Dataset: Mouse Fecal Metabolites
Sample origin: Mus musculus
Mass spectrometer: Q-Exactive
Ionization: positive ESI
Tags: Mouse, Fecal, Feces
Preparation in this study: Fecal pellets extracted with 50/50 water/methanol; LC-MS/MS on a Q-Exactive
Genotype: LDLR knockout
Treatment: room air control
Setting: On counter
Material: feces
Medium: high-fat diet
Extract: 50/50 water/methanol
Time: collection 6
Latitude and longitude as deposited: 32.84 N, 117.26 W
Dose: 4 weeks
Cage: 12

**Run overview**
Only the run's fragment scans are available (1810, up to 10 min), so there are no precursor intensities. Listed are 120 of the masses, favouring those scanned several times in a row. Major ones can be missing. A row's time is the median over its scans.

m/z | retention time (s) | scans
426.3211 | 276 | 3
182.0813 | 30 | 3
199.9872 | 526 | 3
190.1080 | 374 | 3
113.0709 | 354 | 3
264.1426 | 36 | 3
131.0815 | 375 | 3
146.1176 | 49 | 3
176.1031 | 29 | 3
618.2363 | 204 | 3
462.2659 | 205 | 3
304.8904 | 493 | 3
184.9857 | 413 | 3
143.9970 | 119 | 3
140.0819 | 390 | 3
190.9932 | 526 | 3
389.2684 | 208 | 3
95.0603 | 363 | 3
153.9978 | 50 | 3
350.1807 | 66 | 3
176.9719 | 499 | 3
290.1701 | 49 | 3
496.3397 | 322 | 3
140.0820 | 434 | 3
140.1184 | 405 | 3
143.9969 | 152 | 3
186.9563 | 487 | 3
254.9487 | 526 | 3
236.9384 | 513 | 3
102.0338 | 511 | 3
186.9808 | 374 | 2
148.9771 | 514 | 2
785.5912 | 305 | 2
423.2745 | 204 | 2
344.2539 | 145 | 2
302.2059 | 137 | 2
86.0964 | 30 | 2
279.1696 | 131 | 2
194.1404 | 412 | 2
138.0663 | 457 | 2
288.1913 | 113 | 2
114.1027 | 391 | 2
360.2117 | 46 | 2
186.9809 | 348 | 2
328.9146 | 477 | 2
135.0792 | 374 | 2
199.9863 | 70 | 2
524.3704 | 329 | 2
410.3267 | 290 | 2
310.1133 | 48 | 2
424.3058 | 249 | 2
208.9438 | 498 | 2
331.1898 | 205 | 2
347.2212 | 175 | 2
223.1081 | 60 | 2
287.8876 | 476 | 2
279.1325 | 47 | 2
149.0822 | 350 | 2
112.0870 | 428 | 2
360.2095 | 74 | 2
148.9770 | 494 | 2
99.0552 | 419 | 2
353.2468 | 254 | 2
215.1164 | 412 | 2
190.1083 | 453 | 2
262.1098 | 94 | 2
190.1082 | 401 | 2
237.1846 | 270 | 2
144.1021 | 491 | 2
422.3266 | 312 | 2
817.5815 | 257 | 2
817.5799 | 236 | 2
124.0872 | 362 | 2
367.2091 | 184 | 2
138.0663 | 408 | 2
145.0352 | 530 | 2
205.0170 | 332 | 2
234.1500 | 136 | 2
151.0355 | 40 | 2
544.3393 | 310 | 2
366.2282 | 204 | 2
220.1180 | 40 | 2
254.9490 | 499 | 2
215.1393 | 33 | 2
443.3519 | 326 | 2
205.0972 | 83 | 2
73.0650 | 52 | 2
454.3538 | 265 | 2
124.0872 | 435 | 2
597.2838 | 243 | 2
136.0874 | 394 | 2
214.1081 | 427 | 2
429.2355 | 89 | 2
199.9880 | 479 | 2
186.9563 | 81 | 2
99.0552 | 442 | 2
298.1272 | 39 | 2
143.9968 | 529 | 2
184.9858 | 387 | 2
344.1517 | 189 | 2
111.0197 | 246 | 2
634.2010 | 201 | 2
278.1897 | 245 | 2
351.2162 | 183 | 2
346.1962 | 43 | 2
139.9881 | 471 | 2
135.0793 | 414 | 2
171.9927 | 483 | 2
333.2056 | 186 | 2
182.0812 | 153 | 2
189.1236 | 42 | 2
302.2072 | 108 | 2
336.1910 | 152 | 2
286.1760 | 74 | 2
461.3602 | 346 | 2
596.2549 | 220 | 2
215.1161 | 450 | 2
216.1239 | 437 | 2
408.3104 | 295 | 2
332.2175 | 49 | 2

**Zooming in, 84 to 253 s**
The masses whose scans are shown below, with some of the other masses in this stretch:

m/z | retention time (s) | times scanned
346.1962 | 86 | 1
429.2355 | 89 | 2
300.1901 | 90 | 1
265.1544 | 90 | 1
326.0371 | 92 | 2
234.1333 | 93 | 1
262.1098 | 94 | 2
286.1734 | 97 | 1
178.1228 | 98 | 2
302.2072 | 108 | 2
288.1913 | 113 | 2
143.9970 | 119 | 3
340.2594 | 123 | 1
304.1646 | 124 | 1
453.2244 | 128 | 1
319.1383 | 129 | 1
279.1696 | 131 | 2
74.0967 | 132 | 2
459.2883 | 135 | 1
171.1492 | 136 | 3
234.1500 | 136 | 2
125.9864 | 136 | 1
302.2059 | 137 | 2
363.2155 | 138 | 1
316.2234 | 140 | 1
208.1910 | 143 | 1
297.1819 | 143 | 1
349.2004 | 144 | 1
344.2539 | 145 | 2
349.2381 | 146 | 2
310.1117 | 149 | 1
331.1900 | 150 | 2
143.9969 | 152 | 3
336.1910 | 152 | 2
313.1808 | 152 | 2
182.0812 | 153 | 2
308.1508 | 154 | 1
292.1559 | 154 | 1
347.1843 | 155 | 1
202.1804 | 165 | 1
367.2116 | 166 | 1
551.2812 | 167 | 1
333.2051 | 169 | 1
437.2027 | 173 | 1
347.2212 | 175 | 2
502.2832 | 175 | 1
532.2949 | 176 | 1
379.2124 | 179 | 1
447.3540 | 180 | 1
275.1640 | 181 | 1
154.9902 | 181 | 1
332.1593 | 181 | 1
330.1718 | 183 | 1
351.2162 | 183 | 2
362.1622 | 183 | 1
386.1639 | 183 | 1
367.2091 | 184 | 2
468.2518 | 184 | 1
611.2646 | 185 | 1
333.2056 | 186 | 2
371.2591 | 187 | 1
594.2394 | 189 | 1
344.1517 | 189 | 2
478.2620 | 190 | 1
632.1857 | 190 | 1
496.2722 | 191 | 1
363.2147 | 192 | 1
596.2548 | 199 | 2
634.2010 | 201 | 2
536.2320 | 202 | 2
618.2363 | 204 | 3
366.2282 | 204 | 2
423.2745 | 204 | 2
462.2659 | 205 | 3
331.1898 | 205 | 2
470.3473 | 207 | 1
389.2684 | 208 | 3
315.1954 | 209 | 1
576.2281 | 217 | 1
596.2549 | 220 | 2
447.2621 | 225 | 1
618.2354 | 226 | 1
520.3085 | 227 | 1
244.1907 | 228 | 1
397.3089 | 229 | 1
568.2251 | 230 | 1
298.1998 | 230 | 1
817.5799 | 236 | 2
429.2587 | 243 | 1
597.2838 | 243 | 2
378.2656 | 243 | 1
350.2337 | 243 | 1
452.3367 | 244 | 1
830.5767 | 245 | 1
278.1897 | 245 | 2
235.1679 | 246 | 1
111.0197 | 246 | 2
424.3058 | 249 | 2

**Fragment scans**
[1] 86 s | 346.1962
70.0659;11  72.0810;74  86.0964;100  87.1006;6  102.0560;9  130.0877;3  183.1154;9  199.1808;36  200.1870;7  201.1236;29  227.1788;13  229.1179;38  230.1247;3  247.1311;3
Ion C15H28N3O6+, likely [M+H]+ of C15H27N3O6; structure open.
Peak formulas, by exact mass: m/z 70.0659 C4H8N+; m/z 72.0810 C4H10N+; m/z 86.0964 C5H12N+; m/z 102.0560 C4H8NO2+; m/z 199.1808 C11H23N2O+; m/z 201.1236 C9H17N2O3+; m/z 229.1179 C10H17N2O4+

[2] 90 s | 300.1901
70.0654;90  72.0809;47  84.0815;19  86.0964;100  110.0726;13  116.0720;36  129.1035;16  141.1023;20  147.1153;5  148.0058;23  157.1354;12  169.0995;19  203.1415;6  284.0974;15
Ion C14H26N3O4+, likely [M+H]+ of C14H25N3O4; structure open. Class: Carboxylic acids and derivatives.
Peak formulas, by exact mass: m/z 70.0654 C4H8N+; m/z 72.0809 C4H10N+; m/z 84.0815 C5H10N+; m/z 86.0964 C5H12N+; m/z 141.1023 C7H13N2O+
Possible structures for C14H25N3O4 [M+H]+ (probability): Ala-Ile-Pro, CCC(C)C(NC(=O)C(C)N)C(=O)N1CCCC1C(=O)O: 17%; Ile-Ala-Pro, CCC(C)C(N)C(=O)NC(C)C(=O)N1CCCC1C(=O)O: 7%; Leu-Ala-Pro, CC(C)CC(N)C(=O)NC(C)C(=O)N1CCCC1C(=O)O: 6%; none of these: 70%

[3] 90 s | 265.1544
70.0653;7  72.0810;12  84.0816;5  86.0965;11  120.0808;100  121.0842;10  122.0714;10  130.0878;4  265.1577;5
Putatively Phenylalanylvaline (C14H20N2O3, [M+H]+): CC(C)C(NC(=O)C(N)Cc1ccccc1)C(=O)O. Belongs to Carboxylic acids and derivatives.
Peak formulas, by exact mass: m/z 70.0653 C4H8N+; m/z 72.0810 C4H10N+ valine immonium; m/z 84.0816 C5H10N+; m/z 86.0965 C5H12N+; m/z 120.0808 C8H10N+ phenylalanine immonium; m/z 265.1577 C14H21N2O3+ precursor

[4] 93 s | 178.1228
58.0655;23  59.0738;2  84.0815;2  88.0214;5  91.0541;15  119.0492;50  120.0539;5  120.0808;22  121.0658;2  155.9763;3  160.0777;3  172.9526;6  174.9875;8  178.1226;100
Composition C11H16NO+; not identified further.
Peak formulas, by exact mass: m/z 58.0655 C3H8N+; m/z 84.0815 C5H10N+ (loss of C6H6O); m/z 91.0541 C7H7+ (loss of C4H9NO); m/z 119.0492 C8H7O+ (loss of C3H9N); m/z 120.0808 C8H10N+ (loss of C3H6O); m/z 178.1226 C11H16NO+ precursor
Possible structures for C11H16NO [M]+ (probability): (3-formylphenyl)methyl-trimethylazanium, C[N+](C)(C)Cc1cccc(C=O)c1: 27%; (2-formylphenyl)methyl-trimethylazanium, C[N+](C)(C)Cc1ccccc1C=O: 27%; trimethyl(phenacyl)azanium, C[N+](C)(C)CC(=O)c1ccccc1: 16%; (4-formylphenyl)methyl-trimethylazanium, C[N+](C)(C)Cc1ccc(C=O)cc1: 4%; none of these: 26%

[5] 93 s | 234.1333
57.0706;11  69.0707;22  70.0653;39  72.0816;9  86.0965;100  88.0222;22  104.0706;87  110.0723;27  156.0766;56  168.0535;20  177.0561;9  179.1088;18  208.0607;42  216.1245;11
Ion C10H20NO5+, likely [M+H]+ of C10H19NO5; structure open. Class: Carboxylic acids and derivatives.
Peak formulas, by exact mass: m/z 57.0706 C4H9+; m/z 69.0707 C5H9+; m/z 70.0653 C4H8N+; m/z 72.0816 C4H10N+; m/z 86.0965 C5H12N+; m/z 104.0706 C4H10NO2+; m/z 216.1245 C10H18NO4+ (loss of H2O)
Possible structures for C10H19NO5 [M+H]+ (probability): Methyl pantothenate, COC(=O)CCNC(=O)C(O)C(C)(C)CO: 54%; CC(CC(=O)O)NC(=O)C(O)C(C)(C)CO: 3%; none of these: 43%

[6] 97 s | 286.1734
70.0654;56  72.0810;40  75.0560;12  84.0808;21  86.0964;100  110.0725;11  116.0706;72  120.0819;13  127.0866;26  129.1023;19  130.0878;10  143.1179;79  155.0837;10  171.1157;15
Ion C13H24N3O4+, likely [M+H]+ of C13H23N3O4; structure open. Class: Carboxylic acids and derivatives.
Peak formulas, by exact mass: m/z 70.0654 C4H8N+; m/z 72.0810 C4H10N+; m/z 75.0560 C2H7N2O+; m/z 84.0808 C5H10N+; m/z 86.0964 C5H12N+; m/z 116.0706 C5H10NO2+; m/z 127.0866 C6H11N2O+; m/z 129.1023 C6H13N2O+; m/z 143.1179 C7H15N2O+
Possible structures for C13H23N3O4 [M+H]+ (probability): Gly-Ile-Pro, CCC(C)C(NC(=O)CN)C(=O)N1CCCC1C(=O)O: 33%; CC(C)CC(N)C(=O)NCC(=O)N1CCCC1C(=O)O: 4%; Gly-Leu-Pro, CC(C)CC(NC(=O)CN)C(=O)N1CCCC1C(=O)O: 4%; none of these: 59%

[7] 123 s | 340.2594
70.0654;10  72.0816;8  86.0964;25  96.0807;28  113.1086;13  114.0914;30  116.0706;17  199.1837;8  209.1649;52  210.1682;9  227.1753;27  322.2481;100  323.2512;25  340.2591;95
Likely O=C1CCCCCNC(=O)CCCCCNC(=O)CCCCCN1 (C18H33N3O3, [M+H]+). Class: Lactams.
Peak formulas, by exact mass: m/z 70.0654 C4H8N+; m/z 72.0816 C4H10N+; m/z 86.0964 C5H12N+; m/z 96.0807 C6H10N+; m/z 114.0914 C6H12NO+; m/z 116.0706 C5H10NO2+; m/z 209.1649 C12H21N2O+; m/z 227.1753 C12H23N2O2+; m/z 322.2481 C18H32N3O2+ (loss of H2O); m/z 340.2591 C18H34N3O3+ precursor
Possible structures for C18H33N3O3 [M+H]+ (probability): O=C1CCCCCNC(=O)CCCCCNC(=O)CCCCCN1: 72%; none of these: 28%

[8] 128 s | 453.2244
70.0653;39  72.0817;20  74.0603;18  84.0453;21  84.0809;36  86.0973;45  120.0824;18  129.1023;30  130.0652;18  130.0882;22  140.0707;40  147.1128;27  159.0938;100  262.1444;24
Low-mass fragments fit 130.0652 C9H8N+, 86.0973 C5H12N+, 84.0809 C5H10N+, 84.0453 C4H6NO+, 74.0603 C3H8NO+, 72.0817 C4H10N+, 70.0653 C4H8N+. Commonly read as 130.0652 (indole methylene), 86.0973 (leucine or isoleucine immonium), 84.0809 (lysine or pipecolate immonium), though other structures fit.

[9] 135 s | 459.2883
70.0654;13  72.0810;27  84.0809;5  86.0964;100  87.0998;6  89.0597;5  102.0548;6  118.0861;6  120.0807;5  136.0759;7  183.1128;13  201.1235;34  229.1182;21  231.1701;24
Low-mass fragments fit 120.0807 C8H10N+, 118.0861 C5H12NO2+, 102.0548 C4H8NO2+, 89.0597 C4H9O2+, 86.0964 C5H12N+, 84.0809 C5H10N+, 72.0810 C4H10N+, 70.0654 C4H8N+. Commonly read as 86.0964 (leucine or isoleucine immonium), though other structures fit. Formula candidates: C23H43N2O5S+, score 0.25.

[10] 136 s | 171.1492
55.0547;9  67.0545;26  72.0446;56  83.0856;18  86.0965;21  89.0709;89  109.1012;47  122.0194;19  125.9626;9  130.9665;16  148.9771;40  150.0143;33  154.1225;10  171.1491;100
[M+H]+ of C9H18N2O; best candidate, uncertain: 3-Cyclohexyl-1,1-dimethylurea, CN(C)C(=O)NC1CCCCC1.
Peak formulas, by exact mass: m/z 55.0547 C4H7+; m/z 67.0545 C5H7+; m/z 72.0446 C3H6NO+ (loss of C6H13N); m/z 83.0856 C6H11+ (loss of C3H8N2O); m/z 86.0965 C5H12N+ (loss of C4H7NO); m/z 89.0709 C3H9N2O+ (loss of C6H10); m/z 109.1012 C8H13+ (loss of CH6N2O); m/z 154.1225 C9H16NO+ (loss of NH3); m/z 171.1491 C9H19N2O+ precursor
Possible structures for C9H18N2O [M+H]+ (probability): 3-Cyclohexyl-1,1-dimethylurea, CN(C)C(=O)NC1CCCCC1: 60%; none of these: 40%

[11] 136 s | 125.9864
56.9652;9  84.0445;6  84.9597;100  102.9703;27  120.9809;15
Reads as calcium adduct ion (CaC3H4NO2+).

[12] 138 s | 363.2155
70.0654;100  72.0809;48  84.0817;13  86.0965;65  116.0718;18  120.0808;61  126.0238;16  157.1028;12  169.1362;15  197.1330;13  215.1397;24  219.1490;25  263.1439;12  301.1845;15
Low-mass fragments fit 120.0808 C8H10N+, 86.0965 C5H12N+, 84.0817 C5H10N+, 72.0809 C4H10N+, 70.0654 C4H8N+. Commonly read as 120.0808 (phenylalanine immonium), 86.0965 (leucine or isoleucine immonium), 70.0654 (proline immonium), though other structures fit.

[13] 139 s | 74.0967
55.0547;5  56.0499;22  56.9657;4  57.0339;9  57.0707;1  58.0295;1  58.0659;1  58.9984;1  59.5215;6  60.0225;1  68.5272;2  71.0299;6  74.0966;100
Tentative composition C4H12N+.

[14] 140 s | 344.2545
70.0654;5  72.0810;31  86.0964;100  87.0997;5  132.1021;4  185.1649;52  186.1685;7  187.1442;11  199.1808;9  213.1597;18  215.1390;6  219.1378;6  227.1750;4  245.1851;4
Ion C17H34N3O4+, likely [M+H]+ of C17H33N3O4; structure open. Class: Polypeptides.
Peak formulas, by exact mass: m/z 70.0654 C4H8N+; m/z 72.0810 C4H10N+; m/z 86.0964 C5H12N+; m/z 185.1649 C10H21N2O+; m/z 187.1442 C9H19N2O2+; m/z 199.1808 C11H23N2O+; m/z 213.1597 C11H21N2O2+; m/z 215.1390 C10H19N2O3+; m/z 219.1378 C14H19O2+; m/z 227.1750 C12H23N2O2+; m/z 245.1851 C12H25N2O3+ (loss of C5H9NO)
Possible structures for C17H33N3O4 [M+H]+ (probability): Val-Ile-Ile, CCC(C)C(NC(=O)C(NC(=O)C(N)C(C)C)C(C)CC)C(=O)O: 6%; Val-Ile-Leu, CCC(C)C(NC(=O)C(N)C(C)C)C(=O)NC(CC(C)C)C(=O)O: 4%; Val-Leu-Ile, CCC(C)C(NC(=O)C(CC(C)C)NC(=O)C(N)C(C)C)C(=O)O: 3%; none of these: 87%

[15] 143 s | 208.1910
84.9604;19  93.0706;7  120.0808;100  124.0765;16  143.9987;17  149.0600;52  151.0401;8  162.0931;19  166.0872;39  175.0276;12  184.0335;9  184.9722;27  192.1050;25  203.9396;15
Tentative composition C10H26NO3+. The call may need more than this one scan. Much of the strong signal is not assigned to this ion.

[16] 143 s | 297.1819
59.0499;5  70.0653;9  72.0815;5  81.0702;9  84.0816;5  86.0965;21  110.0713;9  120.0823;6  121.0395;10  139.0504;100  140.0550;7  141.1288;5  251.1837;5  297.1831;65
Tentative composition C15H25N2O4+. This ion alone may not settle the call.
Peak formulas, by exact mass: m/z 59.0499 C3H7O+; m/z 70.0653 C4H8N+; m/z 72.0815 C4H10N+; m/z 81.0702 C6H9+; m/z 84.0816 C5H10N+; m/z 86.0965 C5H12N+; m/z 121.0395 C6H5N2O+; m/z 139.0504 C6H7N2O2+; m/z 297.1831 C15H25N2O4+ precursor

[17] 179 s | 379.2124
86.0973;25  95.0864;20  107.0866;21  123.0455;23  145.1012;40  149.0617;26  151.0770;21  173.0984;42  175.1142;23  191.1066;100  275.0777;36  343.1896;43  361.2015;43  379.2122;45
Neutral losses: H2O to 361.2015. Low-mass fragments fit 145.1012 C11H13+, 107.0866 C8H11+, 95.0864 C7H11+, 86.0973 C5H12N+. Commonly read as 86.0973 (leucine or isoleucine immonium), though other structures fit.

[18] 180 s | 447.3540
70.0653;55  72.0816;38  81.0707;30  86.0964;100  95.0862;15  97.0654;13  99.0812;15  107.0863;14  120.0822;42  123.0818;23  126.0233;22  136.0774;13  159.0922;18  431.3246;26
Low-mass fragments fit 107.0863 C8H11+, 99.0812 C6H11O+, 97.0654 C6H9O+, 95.0862 C7H11+, 86.0964 C5H12N+, 81.0707 C6H9+, 72.0816 C4H10N+, 70.0653 C4H8N+. Commonly read as 86.0964 (leucine or isoleucine immonium), 70.0653 (proline immonium), though other structures fit.

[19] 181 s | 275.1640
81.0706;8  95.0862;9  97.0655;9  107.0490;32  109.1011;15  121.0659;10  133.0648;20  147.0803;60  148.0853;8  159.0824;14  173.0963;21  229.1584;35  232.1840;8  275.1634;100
[M+H]+ of C17H22O3; best candidate, uncertain: Podocarpic acid, CC1(C(=O)O)CCCC2(C)c3cc(O)ccc3CCC12.
Peak formulas, by exact mass: m/z 81.0706 C6H9+; m/z 95.0862 C7H11+; m/z 97.0655 C6H9O+; m/z 107.0490 C7H7O+; m/z 109.1011 C8H13+; m/z 121.0659 C8H9O+; m/z 133.0648 C9H9O+; m/z 147.0803 C10H11O+; m/z 173.0963 C12H13O+; m/z 229.1584 C16H21O+ (loss of CH2O2); m/z 275.1634 C17H23O3+ precursor
Possible structures for C17H22O3 [M+H]+ (probability): Podocarpic acid, CC1(C(=O)O)CCCC2(C)c3cc(O)ccc3CCC12: 54%; 13-Hydroxy-8,11,13-podocarpatrien-18-oic acid, CC1(C(=O)O)CCCC2(C)c3ccc(O)cc3CCC12: 16%; none of these: 30%

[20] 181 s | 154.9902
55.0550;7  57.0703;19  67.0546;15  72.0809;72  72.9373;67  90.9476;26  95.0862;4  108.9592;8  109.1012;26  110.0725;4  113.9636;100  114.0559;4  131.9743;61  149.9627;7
Reads as iron adduct ion (FeC4H7N2O+).

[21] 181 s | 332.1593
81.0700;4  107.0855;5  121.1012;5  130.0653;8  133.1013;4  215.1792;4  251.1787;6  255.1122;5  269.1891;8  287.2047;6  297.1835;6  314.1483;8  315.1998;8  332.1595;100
Ion C17H22N3O4+, likely [M+H]+ of C17H21N3O4; structure open. A better scan would help confirm this.
Peak formulas, by exact mass: m/z 81.0700 C6H9+; m/z 107.0855 C8H11+; m/z 121.1012 C9H13+; m/z 130.0653 C9H8N+; m/z 133.1013 C10H13+; m/z 255.1122 C15H15N2O2+ (loss of C2H7NO2); m/z 314.1483 C17H20N3O3+ (loss of H2O); m/z 332.1595 C17H22N3O4+ precursor
Possible structures for C17H18N2O4 [M+NH4]+ (probability): DMCM, CCc1c(C(=O)OC)ncc2[nH]c3cc(OC)c(OC)cc3c12: 15%; none of these: 85%

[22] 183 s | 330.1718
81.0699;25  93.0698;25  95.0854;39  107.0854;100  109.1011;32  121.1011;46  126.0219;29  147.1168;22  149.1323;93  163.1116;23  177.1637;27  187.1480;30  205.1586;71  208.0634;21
Tentative composition C16H28NO4S+. A better scan would help confirm this.
Peak formulas, by exact mass: m/z 81.0699 C6H9+; m/z 93.0698 C7H9+; m/z 95.0854 C7H11+; m/z 107.0854 C8H11+; m/z 109.1011 C8H13+; m/z 121.1011 C9H13+; m/z 126.0219 C2H8NO3S+; m/z 147.1168 C11H15+; m/z 149.1323 C11H17+; m/z 163.1116 C11H15O+; m/z 177.1637 C13H21+; m/z 187.1480 C14H19+; m/z 205.1586 C14H21O+; m/z 208.0634 C7H14NO4S+

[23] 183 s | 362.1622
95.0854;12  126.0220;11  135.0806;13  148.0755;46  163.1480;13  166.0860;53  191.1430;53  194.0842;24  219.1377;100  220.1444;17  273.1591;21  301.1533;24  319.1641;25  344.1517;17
Tentative composition C16H28NO6S+. This ion alone may not settle the call.
Peak formulas, by exact mass: m/z 95.0854 C7H11+; m/z 126.0220 C2H8NO3S+; m/z 135.0806 C9H11O+; m/z 148.0755 C9H10NO+; m/z 163.1480 C12H19+; m/z 166.0860 C9H12NO2+; m/z 191.1430 C13H19O+; m/z 194.0842 C7H16NO3S+; m/z 219.1377 C14H19O2+; m/z 220.1444 C14H20O2+•; m/z 301.1533 C14H23NO6+•; m/z 344.1517 C16H26NO5S+ (loss of H2O)

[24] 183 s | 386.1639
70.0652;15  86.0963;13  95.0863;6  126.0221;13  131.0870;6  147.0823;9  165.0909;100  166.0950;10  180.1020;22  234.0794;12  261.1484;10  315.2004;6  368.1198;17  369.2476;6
Tentative composition C18H28NO6S+.
Peak formulas, by exact mass: m/z 70.0652 C4H8N+; m/z 86.0963 C5H12N+; m/z 95.0863 C7H11+; m/z 126.0221 C2H8NO3S+; m/z 165.0909 C10H13O2+; m/z 180.1020 C10H14NO2+; m/z 234.0794 C9H16NO4S+; m/z 261.1484 C16H21O3+
Possible structures for C18H27NO6S [M+H]+ (probability): alpha-CEHC taurine, Cc1c(C)c2c(c(C)c1O)CCC(C)(CCC(=O)NCCS(=O)(=O)O)O2: 50%; none of these: 50%

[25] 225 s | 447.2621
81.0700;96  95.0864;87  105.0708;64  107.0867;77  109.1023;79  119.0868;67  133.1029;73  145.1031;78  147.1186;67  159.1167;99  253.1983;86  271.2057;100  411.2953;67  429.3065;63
Low-mass fragments fit 159.1167 C12H15+, 109.1023 C8H13+, 105.0708 C8H9+, 95.0864 C7H11+, 81.0700 C6H9+.

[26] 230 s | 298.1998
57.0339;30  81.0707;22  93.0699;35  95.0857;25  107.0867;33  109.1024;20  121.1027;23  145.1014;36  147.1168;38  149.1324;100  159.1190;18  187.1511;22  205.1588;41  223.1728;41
Low-mass fragments fit 149.1324 C11H17+, 147.1168 C11H15+, 95.0857 C7H11+, 93.0699 C7H9+, 81.0707 C6H9+, 57.0339 C3H5O+.

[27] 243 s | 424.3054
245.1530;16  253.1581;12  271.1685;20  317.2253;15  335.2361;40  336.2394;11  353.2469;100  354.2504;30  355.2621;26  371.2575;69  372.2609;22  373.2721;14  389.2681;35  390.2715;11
[M+NH4]+ of C24H38O5; best candidate, uncertain: 7-Ketodeoxycholic acid, CC(CCC(=O)O)C1CCC2C3C(=O)CC4CC(O)CCC4(C)C3CC(O)C12C. Class: Steroids and steroid derivatives.
Peak formulas, by exact mass: m/z 335.2361 C24H31O+; m/z 353.2469 C24H33O2+; m/z 371.2575 C24H35O3+ (loss of 2 H2O + NH3); m/z 389.2681 C24H37O4+ (loss of H2O + NH3)
Possible structures for C24H38O5 [M+NH4]+ (probability): 7-Ketodeoxycholic acid, CC(CCC(=O)O)C1CCC2C3C(=O)CC4CC(O)CCC4(C)C3CC(O)C12C: 65%; none of these: 35%

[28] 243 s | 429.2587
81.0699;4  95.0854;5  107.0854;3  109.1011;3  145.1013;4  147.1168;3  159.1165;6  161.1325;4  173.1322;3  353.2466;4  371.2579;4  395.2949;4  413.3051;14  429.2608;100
Ion C24H38NaO5+, likely [M+Na]+ of C24H38O5; structure open. Class: Steroids and steroid derivatives.
Peak formulas, by exact mass: m/z 81.0699 C6H9+; m/z 95.0854 C7H11+; m/z 107.0854 C8H11+; m/z 109.1011 C8H13+; m/z 145.1013 C11H13+; m/z 147.1168 C11H15+; m/z 159.1165 C12H15+; m/z 161.1325 C12H17+; m/z 173.1322 C13H17+; m/z 429.2608 C24H38NaO5+ precursor
Possible structures for C24H38O5 [M+Na]+ (probability): 3alpha,6beta,7beta-Trihydroxy-5beta-chol-22-en-24-oic Acid, CC(C=CC(=O)O)C1CCC2C3C(O)C(O)C4CC(O)CCC4(C)C3CCC12C: 9%; 7-Ketodeoxycholic acid, CC(CCC(=O)O)C1CCC2C3C(=O)CC4CC(O)CCC4(C)C3CC(O)C12C: 9%; none of these: 82%

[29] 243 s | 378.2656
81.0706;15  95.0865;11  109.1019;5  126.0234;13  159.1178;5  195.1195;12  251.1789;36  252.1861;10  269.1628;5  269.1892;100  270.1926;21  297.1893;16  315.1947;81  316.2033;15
Ion C22H36NO4+, likely [M+NH4]+ of C22H32O4; structure open. Class: Prenol lipids.
Peak formulas, by exact mass: m/z 81.0706 C6H9+; m/z 95.0865 C7H11+; m/z 109.1019 C8H13+; m/z 159.1178 C12H15+; m/z 251.1789 C19H23+; m/z 269.1892 C19H25O+; m/z 315.1947 C20H27O3+; m/z 316.2033 C20H28O3+•

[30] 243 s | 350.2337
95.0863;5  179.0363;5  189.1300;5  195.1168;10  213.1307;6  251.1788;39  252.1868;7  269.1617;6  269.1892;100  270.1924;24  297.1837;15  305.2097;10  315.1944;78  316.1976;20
Tentatively CC(C)(O)c1ccc2c(c1)C(O)CC1C(C)(C(=O)O)CCCC21C or a related isomer (C20H28O4, [M+NH4]+).
Peak formulas, by exact mass: m/z 95.0863 C7H11+; m/z 251.1788 C19H23+; m/z 269.1892 C19H25O+; m/z 297.1837 C20H25O2+ (loss of 2 H2O + NH3); m/z 305.2097 C19H29O3+ (loss of CH3NO); m/z 315.1944 C20H27O3+ (loss of H2O + NH3)
Possible structures for C20H28O4 [M+NH4]+ (probability): CC(C)(O)c1ccc2c(c1)C(O)CC1C(C)(C(=O)O)CCCC21C: 28%; CC(CO)c1ccc2c(c1)C(O)CC1C(C)(C(=O)O)CCCC21C: 12%; 1beta,7beta-Dihydroxydehydroabietic acid, CC(C)c1ccc2c(c1)C(O)CC1C(C)(C(=O)O)CCC(O)C21C: 5%; CC(C)(O)c1ccc2c(c1)CCC1C(C)(C(=O)O)CCC(O)C21C: 3%; CC(O)(CO)c1ccc2c(c1)CCC1C(C)(C(=O)O)CCCC21C: 3%; none of these: 49%

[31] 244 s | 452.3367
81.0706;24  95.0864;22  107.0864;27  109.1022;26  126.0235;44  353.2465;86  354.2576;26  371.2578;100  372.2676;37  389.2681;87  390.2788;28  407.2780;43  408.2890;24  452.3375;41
Ion C26H46NO5+, likely [M+NH4]+ of C26H42O5; structure open.
Peak formulas, by exact mass: m/z 81.0706 C6H9+; m/z 95.0864 C7H11+; m/z 107.0864 C8H11+; m/z 109.1022 C8H13+; m/z 353.2465 C24H33O2+; m/z 354.2576 C24H34O2+•; m/z 371.2578 C24H35O3+; m/z 372.2676 C24H36O3+•; m/z 389.2681 C24H37O4+; m/z 390.2788 C24H38O4+•; m/z 407.2780 C24H39O5+ (loss of C2H7N); m/z 408.2890 C24H40O5+•; m/z 452.3375 C26H46NO5+ precursor

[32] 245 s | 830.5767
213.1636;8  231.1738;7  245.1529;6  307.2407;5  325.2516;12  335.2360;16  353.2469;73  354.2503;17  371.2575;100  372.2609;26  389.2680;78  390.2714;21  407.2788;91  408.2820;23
Comes out with scan 27, and together they fit one molecule, C24H38O5, as [M+NH4]+ there and [2M+NH4]+ here. Without that clue: [2M+NH4]+ of C24H38O5; best candidate, uncertain: 3-alpha-7-beta-12-keto, CC(CCC(=O)O)C1CCC2C3C(O)CC4CC(O)CCC4(C)C3CC(=O)C12C. Class: Steroids and steroid derivatives. This ion alone may not settle the call.
Peak formulas, by exact mass: m/z 213.1636 C16H21+; m/z 231.1738 C16H23O+; m/z 245.1529 C16H21O2+; m/z 307.2407 C23H31+; m/z 325.2516 C23H33O+; m/z 335.2360 C24H31O+; m/z 353.2469 C24H33O2+; m/z 371.2575 C24H35O3+; m/z 389.2680 C24H37O4+; m/z 407.2788 C24H39O5+

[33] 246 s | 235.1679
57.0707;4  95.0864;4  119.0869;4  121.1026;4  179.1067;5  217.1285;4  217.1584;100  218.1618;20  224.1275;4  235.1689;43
Tentatively Valerenic acid, CC(=CC1CCC(C)C2CCC(C)=C12)C(=O)O or a related isomer (C15H22O2, [M+H]+).
Peak formulas, by exact mass: m/z 57.0707 C4H9+; m/z 179.1067 C11H15O2+ (loss of C4H8); m/z 217.1584 C15H21O+ (loss of H2O); m/z 235.1689 C15H23O2+ precursor
Possible structures for C15H22O2 [M+H]+ (probability): Valerenic acid, CC(=CC1CCC(C)C2CCC(C)=C12)C(=O)O: 37%; none of these: 63%

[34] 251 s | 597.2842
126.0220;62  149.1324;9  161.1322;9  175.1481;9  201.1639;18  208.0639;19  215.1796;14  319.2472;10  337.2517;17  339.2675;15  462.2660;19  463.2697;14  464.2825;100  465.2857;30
Tentatively Taurochenodeoxycholic acid 3-sulfate, CC(CCC(=O)NCCS(=O)(=O)O)C1CCC2C3C(O)CC4CC(OS(=O)(=O)O)CCC4(C)C3CCC12C or a related isomer (C26H45NO9S2, [M+NH4]+).
Peak formulas, by exact mass: m/z 126.0220 C2H8NO3S+; m/z 149.1324 C11H17+; m/z 161.1322 C12H17+; m/z 175.1481 C13H19+; m/z 201.1639 C15H21+; m/z 208.0639 C7H14NO4S+; m/z 215.1796 C16H23+; m/z 339.2675 C24H35O+; m/z 463.2697 C23H43O7S+; m/z 464.2825 C22H42NO9+
Possible structures for C26H45NO9S2 [M+NH4]+ (probability): Taurochenodeoxycholic acid 3-sulfate, CC(CCC(=O)NCCS(=O)(=O)O)C1CCC2C3C(O)CC4CC(OS(=O)(=O)O)CCC4(C)C3CCC12C: 18%; Taurochenodeoxycholic acid 7-sulfate, CC(CCC(=O)NCCS(=O)(=O)O)C1CCC2C3C(OS(=O)(=O)O)CC4CC(O)CCC4(C)C3CCC12C: 4%; none of these: 78%

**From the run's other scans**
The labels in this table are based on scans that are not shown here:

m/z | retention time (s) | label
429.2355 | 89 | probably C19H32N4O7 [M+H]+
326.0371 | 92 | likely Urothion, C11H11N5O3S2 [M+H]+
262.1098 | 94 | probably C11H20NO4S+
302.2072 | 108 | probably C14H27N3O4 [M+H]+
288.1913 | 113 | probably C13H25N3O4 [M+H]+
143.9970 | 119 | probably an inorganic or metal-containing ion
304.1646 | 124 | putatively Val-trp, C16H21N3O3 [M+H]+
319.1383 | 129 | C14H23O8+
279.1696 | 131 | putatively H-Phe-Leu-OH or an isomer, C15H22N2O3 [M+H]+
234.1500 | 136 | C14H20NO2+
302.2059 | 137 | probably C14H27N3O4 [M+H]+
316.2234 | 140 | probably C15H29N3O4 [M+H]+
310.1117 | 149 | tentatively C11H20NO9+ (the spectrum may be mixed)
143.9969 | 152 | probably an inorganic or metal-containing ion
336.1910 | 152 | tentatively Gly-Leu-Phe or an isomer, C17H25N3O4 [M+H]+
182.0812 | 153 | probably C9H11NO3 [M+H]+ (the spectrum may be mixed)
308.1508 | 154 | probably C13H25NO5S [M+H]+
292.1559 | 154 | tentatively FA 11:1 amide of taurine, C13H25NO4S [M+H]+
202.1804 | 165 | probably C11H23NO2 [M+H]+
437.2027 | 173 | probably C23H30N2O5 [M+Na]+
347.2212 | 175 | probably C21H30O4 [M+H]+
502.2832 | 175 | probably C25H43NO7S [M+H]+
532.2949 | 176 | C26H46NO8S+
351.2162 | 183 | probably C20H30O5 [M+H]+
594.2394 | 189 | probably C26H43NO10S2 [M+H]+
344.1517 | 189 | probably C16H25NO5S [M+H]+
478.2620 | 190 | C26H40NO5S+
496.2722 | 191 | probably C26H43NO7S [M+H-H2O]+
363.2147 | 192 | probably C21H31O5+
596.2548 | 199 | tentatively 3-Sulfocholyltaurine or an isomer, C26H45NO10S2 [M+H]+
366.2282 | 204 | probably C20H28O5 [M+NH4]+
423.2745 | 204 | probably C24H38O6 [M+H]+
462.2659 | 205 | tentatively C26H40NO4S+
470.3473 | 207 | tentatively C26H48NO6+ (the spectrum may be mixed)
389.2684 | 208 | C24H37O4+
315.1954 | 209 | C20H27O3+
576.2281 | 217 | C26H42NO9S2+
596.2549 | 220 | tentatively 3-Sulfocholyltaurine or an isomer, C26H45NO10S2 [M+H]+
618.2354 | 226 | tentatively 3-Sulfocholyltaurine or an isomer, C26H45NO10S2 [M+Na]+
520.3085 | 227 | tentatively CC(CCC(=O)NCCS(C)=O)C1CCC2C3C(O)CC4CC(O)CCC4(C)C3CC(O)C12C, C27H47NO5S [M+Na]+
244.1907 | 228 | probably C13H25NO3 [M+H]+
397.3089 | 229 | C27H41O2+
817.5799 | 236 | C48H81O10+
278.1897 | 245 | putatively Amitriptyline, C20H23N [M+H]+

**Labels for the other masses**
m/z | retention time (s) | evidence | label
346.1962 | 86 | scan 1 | probably C15H27N3O6 [M+H]+
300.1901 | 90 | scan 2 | probably C14H25N3O4 [M+H]+
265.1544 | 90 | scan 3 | putatively Phenylalanylvaline, C14H20N2O3 [M+H]+
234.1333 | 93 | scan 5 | probably C10H19NO5 [M+H]+
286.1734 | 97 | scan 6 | probably C13H23N3O4 [M+H]+
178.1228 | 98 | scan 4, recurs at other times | C11H16NO+ (perhaps background, or a peak's tail)
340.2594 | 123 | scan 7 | likely O=C1CCCCCNC(=O)CCCCCNC(=O)CCCCCN1, C18H33N3O3 [M+H]+, usually a lab contaminant
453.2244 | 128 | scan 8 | no label
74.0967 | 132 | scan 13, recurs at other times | tentatively C4H12N+ (perhaps background, or a peak's tail)
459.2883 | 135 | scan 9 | no label
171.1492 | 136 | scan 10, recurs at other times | tentatively 3-Cyclohexyl-1,1-dimethylurea, C9H18N2O [M+H]+ (perhaps background, or a peak's tail)
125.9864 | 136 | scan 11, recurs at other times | probably a calcium adduct ion (perhaps background, or a peak's tail)
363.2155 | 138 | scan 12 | no label
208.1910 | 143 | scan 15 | tentatively C10H26NO3+ (the spectrum may be mixed)
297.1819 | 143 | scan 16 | tentatively C15H25N2O4+
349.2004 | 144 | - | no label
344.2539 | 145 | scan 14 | probably C17H33N3O4 [M+H]+
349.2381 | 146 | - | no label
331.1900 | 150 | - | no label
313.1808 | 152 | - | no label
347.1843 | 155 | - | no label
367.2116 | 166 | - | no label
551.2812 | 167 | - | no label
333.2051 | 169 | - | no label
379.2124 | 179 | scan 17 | no label
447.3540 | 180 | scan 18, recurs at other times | no label (perhaps background, or a peak's tail)
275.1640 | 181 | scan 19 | tentatively Podocarpic acid, C17H22O3 [M+H]+
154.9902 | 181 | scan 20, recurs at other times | probably an iron adduct ion (perhaps background, or a peak's tail)
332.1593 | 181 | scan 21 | probably C17H21N3O4 [M+H]+
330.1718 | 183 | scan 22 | tentatively C16H28NO4S+
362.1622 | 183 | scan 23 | tentatively C16H28NO6S+
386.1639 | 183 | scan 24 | tentatively C18H28NO6S+
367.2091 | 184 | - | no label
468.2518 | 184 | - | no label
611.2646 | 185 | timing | probably [M+NH4]+ of the molecule that gives 594.2394 (C26H43NO10S2)
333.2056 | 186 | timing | probably [M+H-H2O]+ of the molecule that gives 351.2162 (C20H30O5)
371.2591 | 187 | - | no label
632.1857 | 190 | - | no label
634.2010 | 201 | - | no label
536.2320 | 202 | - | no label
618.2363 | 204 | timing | probably [M+Na]+ of the molecule that gives 596.2548 (tentatively 3-Sulfocholyltaurine or an isomer)
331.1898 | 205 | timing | probably [M+H-H2O]+ of the molecule that gives 366.2282 (C20H28O5)
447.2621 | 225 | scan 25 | no label
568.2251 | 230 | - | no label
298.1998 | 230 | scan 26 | no label
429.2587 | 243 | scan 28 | probably C24H38O5 [M+Na]+
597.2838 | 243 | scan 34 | tentatively Taurochenodeoxycholic acid 3-sulfate or an isomer, C26H45NO9S2 [M+NH4]+
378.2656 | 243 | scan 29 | probably C22H32O4 [M+NH4]+
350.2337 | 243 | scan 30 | tentatively CC(C)(O)c1ccc2c(c1)C(O)CC1C(C)(C(=O)O)CCCC21C or an isomer, C20H28O4 [M+NH4]+
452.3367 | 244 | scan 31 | probably C26H42O5 [M+NH4]+
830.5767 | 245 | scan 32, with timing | tentatively 3-alpha-7-beta-12-keto, C24H38O5 [2M+NH4]+, though it may just be [2M+NH4]+ of the molecule that gives 424.3058 (tentatively 7-Ketodeoxycholic acid)
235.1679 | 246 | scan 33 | tentatively Valerenic acid or an isomer, C15H22O2 [M+H]+
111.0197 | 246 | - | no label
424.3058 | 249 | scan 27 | tentatively 7-Ketodeoxycholic acid, C24H38O5 [M+NH4]+

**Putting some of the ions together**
- At 183 s, 2 masses probably come from one molecule, C20H30O5: 351.2162 [M+H]+ and 333.2056 [M+H-H2O]+.
- At 189 s, 2 masses probably come from one molecule, C26H43NO10S2: 594.2394 [M+H]+ and 611.2646 [M+NH4]+.
- At 199 s, 2 masses probably come from one molecule, tentatively 3-Sulfocholyltaurine or an isomer (C26H45NO10S2): 596.2548 [M+H]+ and 618.2363 [M+Na]+.
- At 204 s, 2 masses probably come from one molecule, C20H28O5: 366.2282 [M+NH4]+ and 331.1898 [M+H-H2O]+.